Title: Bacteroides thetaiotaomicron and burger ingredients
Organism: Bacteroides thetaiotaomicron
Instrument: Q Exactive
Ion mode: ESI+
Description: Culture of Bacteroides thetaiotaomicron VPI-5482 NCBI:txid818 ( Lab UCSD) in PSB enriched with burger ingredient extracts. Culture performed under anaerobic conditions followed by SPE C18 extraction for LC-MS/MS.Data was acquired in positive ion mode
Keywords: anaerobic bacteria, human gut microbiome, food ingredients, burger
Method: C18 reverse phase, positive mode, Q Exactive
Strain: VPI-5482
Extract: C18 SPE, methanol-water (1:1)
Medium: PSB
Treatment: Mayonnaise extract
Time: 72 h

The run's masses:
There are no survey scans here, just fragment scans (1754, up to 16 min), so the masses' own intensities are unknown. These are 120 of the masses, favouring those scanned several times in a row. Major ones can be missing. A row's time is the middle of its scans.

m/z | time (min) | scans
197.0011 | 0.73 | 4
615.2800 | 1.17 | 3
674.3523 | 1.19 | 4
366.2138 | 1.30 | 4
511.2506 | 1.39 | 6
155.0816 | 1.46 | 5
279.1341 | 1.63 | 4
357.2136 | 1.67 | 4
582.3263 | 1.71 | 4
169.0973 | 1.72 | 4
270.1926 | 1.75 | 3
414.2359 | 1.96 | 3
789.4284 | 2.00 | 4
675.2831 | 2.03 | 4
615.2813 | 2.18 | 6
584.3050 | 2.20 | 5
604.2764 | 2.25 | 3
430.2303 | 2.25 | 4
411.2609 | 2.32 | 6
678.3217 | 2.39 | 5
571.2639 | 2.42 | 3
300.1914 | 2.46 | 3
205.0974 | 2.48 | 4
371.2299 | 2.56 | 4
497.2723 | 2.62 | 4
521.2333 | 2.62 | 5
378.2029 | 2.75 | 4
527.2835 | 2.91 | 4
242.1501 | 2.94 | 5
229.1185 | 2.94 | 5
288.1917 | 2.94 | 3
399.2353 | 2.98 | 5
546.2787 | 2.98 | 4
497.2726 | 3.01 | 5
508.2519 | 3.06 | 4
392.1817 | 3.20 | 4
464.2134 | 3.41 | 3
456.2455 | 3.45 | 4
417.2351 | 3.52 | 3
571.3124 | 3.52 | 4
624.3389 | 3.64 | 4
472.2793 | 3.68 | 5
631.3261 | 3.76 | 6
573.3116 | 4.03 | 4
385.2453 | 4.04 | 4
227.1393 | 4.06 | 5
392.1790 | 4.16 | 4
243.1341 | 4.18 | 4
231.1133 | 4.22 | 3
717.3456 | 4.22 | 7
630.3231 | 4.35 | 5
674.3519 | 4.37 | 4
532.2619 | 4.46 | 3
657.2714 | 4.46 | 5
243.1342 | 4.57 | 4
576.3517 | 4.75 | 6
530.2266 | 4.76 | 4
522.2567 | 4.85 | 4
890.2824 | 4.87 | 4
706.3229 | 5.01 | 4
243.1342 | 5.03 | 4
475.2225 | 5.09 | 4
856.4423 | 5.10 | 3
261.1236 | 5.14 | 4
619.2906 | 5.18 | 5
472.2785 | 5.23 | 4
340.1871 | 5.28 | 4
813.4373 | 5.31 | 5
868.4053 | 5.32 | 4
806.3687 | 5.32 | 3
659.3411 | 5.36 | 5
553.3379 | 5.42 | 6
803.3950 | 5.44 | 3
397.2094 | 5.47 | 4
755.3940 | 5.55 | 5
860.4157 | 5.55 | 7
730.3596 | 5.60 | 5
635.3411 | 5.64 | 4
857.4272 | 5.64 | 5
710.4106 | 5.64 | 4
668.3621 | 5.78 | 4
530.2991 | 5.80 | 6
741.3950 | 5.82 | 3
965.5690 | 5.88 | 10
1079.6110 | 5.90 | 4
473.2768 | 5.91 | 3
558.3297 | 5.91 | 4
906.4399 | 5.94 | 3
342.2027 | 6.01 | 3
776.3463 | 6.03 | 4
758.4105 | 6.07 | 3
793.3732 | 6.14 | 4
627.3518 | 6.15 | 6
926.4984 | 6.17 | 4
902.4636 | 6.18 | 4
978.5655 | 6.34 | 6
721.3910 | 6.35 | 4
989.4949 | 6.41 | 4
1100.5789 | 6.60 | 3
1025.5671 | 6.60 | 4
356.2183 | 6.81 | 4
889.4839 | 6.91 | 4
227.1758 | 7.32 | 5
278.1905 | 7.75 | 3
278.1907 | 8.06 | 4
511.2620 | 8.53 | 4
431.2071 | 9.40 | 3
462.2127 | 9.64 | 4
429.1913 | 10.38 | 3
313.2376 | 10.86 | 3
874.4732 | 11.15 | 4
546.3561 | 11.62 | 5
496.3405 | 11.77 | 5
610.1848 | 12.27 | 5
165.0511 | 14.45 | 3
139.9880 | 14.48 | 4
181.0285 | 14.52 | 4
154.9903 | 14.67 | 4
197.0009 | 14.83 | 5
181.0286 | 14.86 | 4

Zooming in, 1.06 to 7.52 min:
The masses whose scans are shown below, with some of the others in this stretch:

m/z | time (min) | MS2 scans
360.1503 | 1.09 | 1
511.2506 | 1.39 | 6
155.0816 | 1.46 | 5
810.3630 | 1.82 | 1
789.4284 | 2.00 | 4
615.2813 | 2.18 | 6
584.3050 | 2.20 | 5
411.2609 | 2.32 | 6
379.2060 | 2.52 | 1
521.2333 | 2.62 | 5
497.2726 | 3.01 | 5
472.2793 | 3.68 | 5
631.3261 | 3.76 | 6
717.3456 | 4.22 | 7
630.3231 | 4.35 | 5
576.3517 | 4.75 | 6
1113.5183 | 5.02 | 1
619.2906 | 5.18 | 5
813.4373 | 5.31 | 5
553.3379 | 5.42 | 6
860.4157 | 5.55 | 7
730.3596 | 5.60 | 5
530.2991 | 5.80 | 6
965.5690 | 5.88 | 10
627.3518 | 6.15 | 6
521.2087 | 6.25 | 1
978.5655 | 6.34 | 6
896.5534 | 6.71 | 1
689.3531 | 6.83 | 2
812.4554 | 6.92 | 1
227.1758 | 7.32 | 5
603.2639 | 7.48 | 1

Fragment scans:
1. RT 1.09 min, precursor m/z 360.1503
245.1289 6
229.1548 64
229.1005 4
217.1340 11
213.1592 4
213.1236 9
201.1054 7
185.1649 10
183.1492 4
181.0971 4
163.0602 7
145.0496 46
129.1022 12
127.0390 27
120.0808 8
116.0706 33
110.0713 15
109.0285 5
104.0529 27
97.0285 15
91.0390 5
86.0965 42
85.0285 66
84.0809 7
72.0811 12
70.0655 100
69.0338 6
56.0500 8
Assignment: Best ion formula, uncertain: C12H26NO11+.
Fragment ions:
  m/z 69.0338 C4H5O+
  m/z 85.0285 C4H5O2+
  m/z 91.0390 C3H7O3+
  m/z 97.0285 C5H5O2+
  m/z 109.0285 C6H5O2+
  m/z 127.0390 C6H7O3+
  m/z 145.0496 C6H9O4+
  m/z 163.0602 C6H11O5+

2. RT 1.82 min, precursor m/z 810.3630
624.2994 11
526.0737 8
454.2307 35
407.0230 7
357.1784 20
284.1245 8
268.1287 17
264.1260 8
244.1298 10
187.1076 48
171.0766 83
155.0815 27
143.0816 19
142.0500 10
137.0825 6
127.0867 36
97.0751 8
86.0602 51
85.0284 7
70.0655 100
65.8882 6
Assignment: Likely formula C34H51N9O14 ([M+H]+, ion C34H52N9O14+). Likely class: Polypeptides.
Fragment ions:
  m/z 70.0655 C4H8N+
  m/z 85.0284 C4H5O2+
  m/z 86.0602 C4H8NO+
  m/z 97.0751 C5H9N2+
  m/z 127.0867 C6H11N2O+
  m/z 137.0825 C6H9N4+
  m/z 142.0500 C6H8NO3+
  m/z 143.0816 C6H11N2O2+
  m/z 155.0815 C7H11N2O2+
  m/z 171.0766 C7H11N2O3+
  m/z 187.1076 C8H15N2O3+
  m/z 268.1287 C12H18N3O4+
  m/z 284.1245 C12H18N3O5+
  m/z 407.0230 C13H7N6O10+

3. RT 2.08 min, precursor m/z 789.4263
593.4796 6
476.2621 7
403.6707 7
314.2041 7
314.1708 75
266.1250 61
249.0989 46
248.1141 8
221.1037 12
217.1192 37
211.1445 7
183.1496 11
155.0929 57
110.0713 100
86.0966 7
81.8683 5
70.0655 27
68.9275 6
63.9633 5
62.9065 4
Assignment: Best ion formula, uncertain: C36H57N10O10+.
Fragment ions:
  m/z 70.0655 C4H8N+
  m/z 86.0966 C5H12N+
  m/z 110.0713 C5H8N3+
  m/z 155.0929 C6H11N4O+
  m/z 183.1496 C10H19N2O+
  m/z 211.1445 C11H19N2O2+
  m/z 221.1037 C10H13N4O2+
  m/z 248.1141 C11H14N5O2+
  m/z 249.0989 C11H13N4O3+
  m/z 266.1250 C11H16N5O3+
  m/z 314.1708 C14H24N3O5+
Possible structures for C36H56N10O10 [M+H]+ (probability):
  CC(C)CC(NC(=O)C1CCCN1C(=O)C(CCC(N)=O)NC(=O)C(N)Cc1cnc[nH]1)C(=O)N1CCCC1C(=O)N1CCCC1C(=O)NC(C(=O)O)C(C)O (in silico) 0.08
  CCC(C)C(NC(=O)C1CCCN1C(=O)C(CCC(N)=O)NC(=O)C(N)Cc1cnc[nH]1)C(=O)N1CCCC1C(=O)N1CCCC1C(=O)NC(C(=O)O)C(C)O (in silico) 0.03
  other 0.89

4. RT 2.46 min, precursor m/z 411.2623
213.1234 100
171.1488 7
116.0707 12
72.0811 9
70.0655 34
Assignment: [M+H]+ of C20H34N4O5; probably CC(C)C(N)C(=O)NC(C(=O)N1CCCC1C(=O)N1CCCC1C(=O)O)C(C)C or a near isomer. Likely class: Polypeptides.
Fragment ions:
  m/z 70.0655 C4H8N+
  m/z 72.0811 C4H10N+
  m/z 116.0707 C5H10NO2+
  m/z 171.1488 C9H19N2O+
  m/z 213.1234 C10H17N2O3+

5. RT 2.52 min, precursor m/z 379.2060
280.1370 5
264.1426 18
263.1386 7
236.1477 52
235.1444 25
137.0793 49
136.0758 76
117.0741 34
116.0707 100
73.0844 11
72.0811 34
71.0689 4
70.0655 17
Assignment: [M+H]+ of C19H27N3O5; a weak lead is Tyr-Val-Pro, CC(C)C(NC(=O)C(N)Cc1ccc(O)cc1)C(=O)N1CCCC1C(=O)O or something close to it. Likely class: Carboxylic acids and derivatives. What was isolated is the M+1 isotope of that ion.

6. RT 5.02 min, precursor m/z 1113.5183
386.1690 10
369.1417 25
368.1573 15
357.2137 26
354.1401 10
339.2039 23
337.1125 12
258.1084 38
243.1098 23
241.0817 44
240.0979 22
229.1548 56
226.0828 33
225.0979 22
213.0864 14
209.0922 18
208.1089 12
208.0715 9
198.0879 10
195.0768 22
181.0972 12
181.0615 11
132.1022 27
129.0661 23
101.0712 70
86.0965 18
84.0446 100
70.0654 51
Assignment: By mass alone: 132.1022 C6H14NO2+, 129.0661 C5H9N2O2+, 101.0712 C4H9N2O+, 86.0965 C5H12N+, 84.0446 C4H6NO+, 70.0654 C4H8N+. Possible markers: 86.0965 (leucine or isoleucine immonium), 84.0446 (glutamate or glutamine fragment), 70.0654 (proline immonium).

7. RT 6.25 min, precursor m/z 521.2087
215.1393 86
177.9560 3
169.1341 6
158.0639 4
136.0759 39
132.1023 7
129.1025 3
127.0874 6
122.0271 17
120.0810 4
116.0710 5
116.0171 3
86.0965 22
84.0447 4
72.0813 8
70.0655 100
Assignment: Best ion formula, uncertain: C21H37N4O7S2+.
Fragment ions:
  m/z 70.0655 C4H8N+
  m/z 72.0813 C4H10N+
  m/z 86.0965 C5H12N+
  m/z 116.0710 C5H10NO2+
  m/z 122.0271 C3H8NO2S+
  m/z 127.0874 C6H11N2O+
  m/z 132.1023 C6H14NO2+
  m/z 136.0759 C8H10NO+
  m/z 158.0639 C7H12NOS+
  m/z 169.1341 C9H17N2O+
  m/z 215.1393 C10H19N2O3+

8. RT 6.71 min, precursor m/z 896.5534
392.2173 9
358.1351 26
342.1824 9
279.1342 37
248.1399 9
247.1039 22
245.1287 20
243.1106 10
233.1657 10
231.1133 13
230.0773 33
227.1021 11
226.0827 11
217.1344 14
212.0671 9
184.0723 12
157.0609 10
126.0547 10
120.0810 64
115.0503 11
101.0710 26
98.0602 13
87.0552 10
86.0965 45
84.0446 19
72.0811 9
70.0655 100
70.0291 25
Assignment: By mass alone: 157.0609 C6H9N2O3+, 126.0547 C6H8NO2+, 120.0810 C8H10N+, 115.0503 C4H7N2O2+, 101.0710 C4H9N2O+, 98.0602 C5H8NO+, 87.0552 C3H7N2O+, 86.0965 C5H12N+, 84.0446 C4H6NO+, 72.0811 C4H10N+, 70.0655 C4H8N+, 70.0291 C3H4NO+. Possible markers: 120.0810 (phenylalanine immonium), 84.0446 (glutamate or glutamine fragment), 70.0655 (proline immonium).

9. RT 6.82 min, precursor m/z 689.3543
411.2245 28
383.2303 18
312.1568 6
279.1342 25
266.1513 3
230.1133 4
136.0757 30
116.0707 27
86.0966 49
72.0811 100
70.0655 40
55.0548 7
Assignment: By mass alone: 136.0757 C8H10NO+, 116.0707 C5H10NO2+, 86.0966 C5H12N+, 72.0811 C4H10N+, 70.0655 C4H8N+, 55.0548 C4H7+. Possible markers: 136.0757 (tyrosine immonium), 86.0966 (leucine or isoleucine immonium), 70.0655 (proline immonium).

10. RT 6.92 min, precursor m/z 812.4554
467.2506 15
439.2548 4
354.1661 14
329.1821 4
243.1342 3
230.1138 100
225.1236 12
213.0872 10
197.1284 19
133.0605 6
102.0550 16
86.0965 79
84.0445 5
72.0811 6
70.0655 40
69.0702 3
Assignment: By mass alone: 102.0550 C4H8NO2+, 86.0965 C5H12N+, 72.0811 C4H10N+, 70.0655 C4H8N+. Possible markers: 86.0965 (leucine or isoleucine immonium), 70.0655 (proline immonium).

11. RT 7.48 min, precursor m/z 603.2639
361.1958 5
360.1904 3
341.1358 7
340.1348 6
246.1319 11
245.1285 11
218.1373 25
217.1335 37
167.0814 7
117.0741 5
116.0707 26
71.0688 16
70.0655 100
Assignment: By mass alone: 167.0814 C8H11N2O2+, 116.0707 C5H10NO2+, 70.0655 C4H8N+. Possible markers: 70.0655 (proline immonium).

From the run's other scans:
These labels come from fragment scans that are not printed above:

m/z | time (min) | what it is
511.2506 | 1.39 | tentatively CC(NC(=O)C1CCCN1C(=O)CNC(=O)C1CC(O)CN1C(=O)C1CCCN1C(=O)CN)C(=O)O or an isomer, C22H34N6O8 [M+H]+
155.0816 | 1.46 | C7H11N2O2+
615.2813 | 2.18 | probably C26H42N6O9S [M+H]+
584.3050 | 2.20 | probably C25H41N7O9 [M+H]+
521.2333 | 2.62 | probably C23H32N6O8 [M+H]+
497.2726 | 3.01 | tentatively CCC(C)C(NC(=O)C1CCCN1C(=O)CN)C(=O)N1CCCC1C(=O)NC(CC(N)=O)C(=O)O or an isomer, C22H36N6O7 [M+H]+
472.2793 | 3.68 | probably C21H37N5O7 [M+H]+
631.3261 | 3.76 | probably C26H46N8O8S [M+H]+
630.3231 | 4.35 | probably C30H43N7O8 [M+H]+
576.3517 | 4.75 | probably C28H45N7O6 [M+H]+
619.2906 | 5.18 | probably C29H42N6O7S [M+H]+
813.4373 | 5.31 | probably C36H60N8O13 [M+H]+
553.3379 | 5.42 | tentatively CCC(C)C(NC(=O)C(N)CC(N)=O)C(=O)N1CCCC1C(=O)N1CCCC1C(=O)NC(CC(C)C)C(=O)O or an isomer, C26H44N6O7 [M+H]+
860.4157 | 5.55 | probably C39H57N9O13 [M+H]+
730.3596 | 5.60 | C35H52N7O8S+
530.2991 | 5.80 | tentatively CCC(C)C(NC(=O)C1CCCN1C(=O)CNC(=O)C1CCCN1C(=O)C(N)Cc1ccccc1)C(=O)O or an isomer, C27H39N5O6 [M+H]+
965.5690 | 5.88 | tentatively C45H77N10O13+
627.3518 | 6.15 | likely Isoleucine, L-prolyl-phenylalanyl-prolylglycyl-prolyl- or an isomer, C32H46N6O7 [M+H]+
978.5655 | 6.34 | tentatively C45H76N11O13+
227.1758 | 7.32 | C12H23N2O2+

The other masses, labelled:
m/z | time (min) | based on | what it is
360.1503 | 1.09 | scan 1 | tentatively C12H26NO11+
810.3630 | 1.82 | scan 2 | probably C34H51N9O14 [M+H]+
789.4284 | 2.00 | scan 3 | tentatively C36H57N10O10+
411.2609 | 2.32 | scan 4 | likely CC(C)C(N)C(=O)NC(C(=O)N1CCCC1C(=O)N1CCCC1C(=O)O)C(C)C or an isomer, C20H34N4O5 [M+H]+
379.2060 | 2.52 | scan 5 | perhaps an isotope peak of C19H28N3O5+
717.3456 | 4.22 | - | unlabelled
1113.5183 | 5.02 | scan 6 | unlabelled
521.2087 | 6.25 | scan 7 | tentatively C21H37N4O7S2+
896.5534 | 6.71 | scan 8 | unlabelled
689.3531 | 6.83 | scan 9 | unlabelled
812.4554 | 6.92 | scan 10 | unlabelled
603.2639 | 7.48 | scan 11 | unlabelled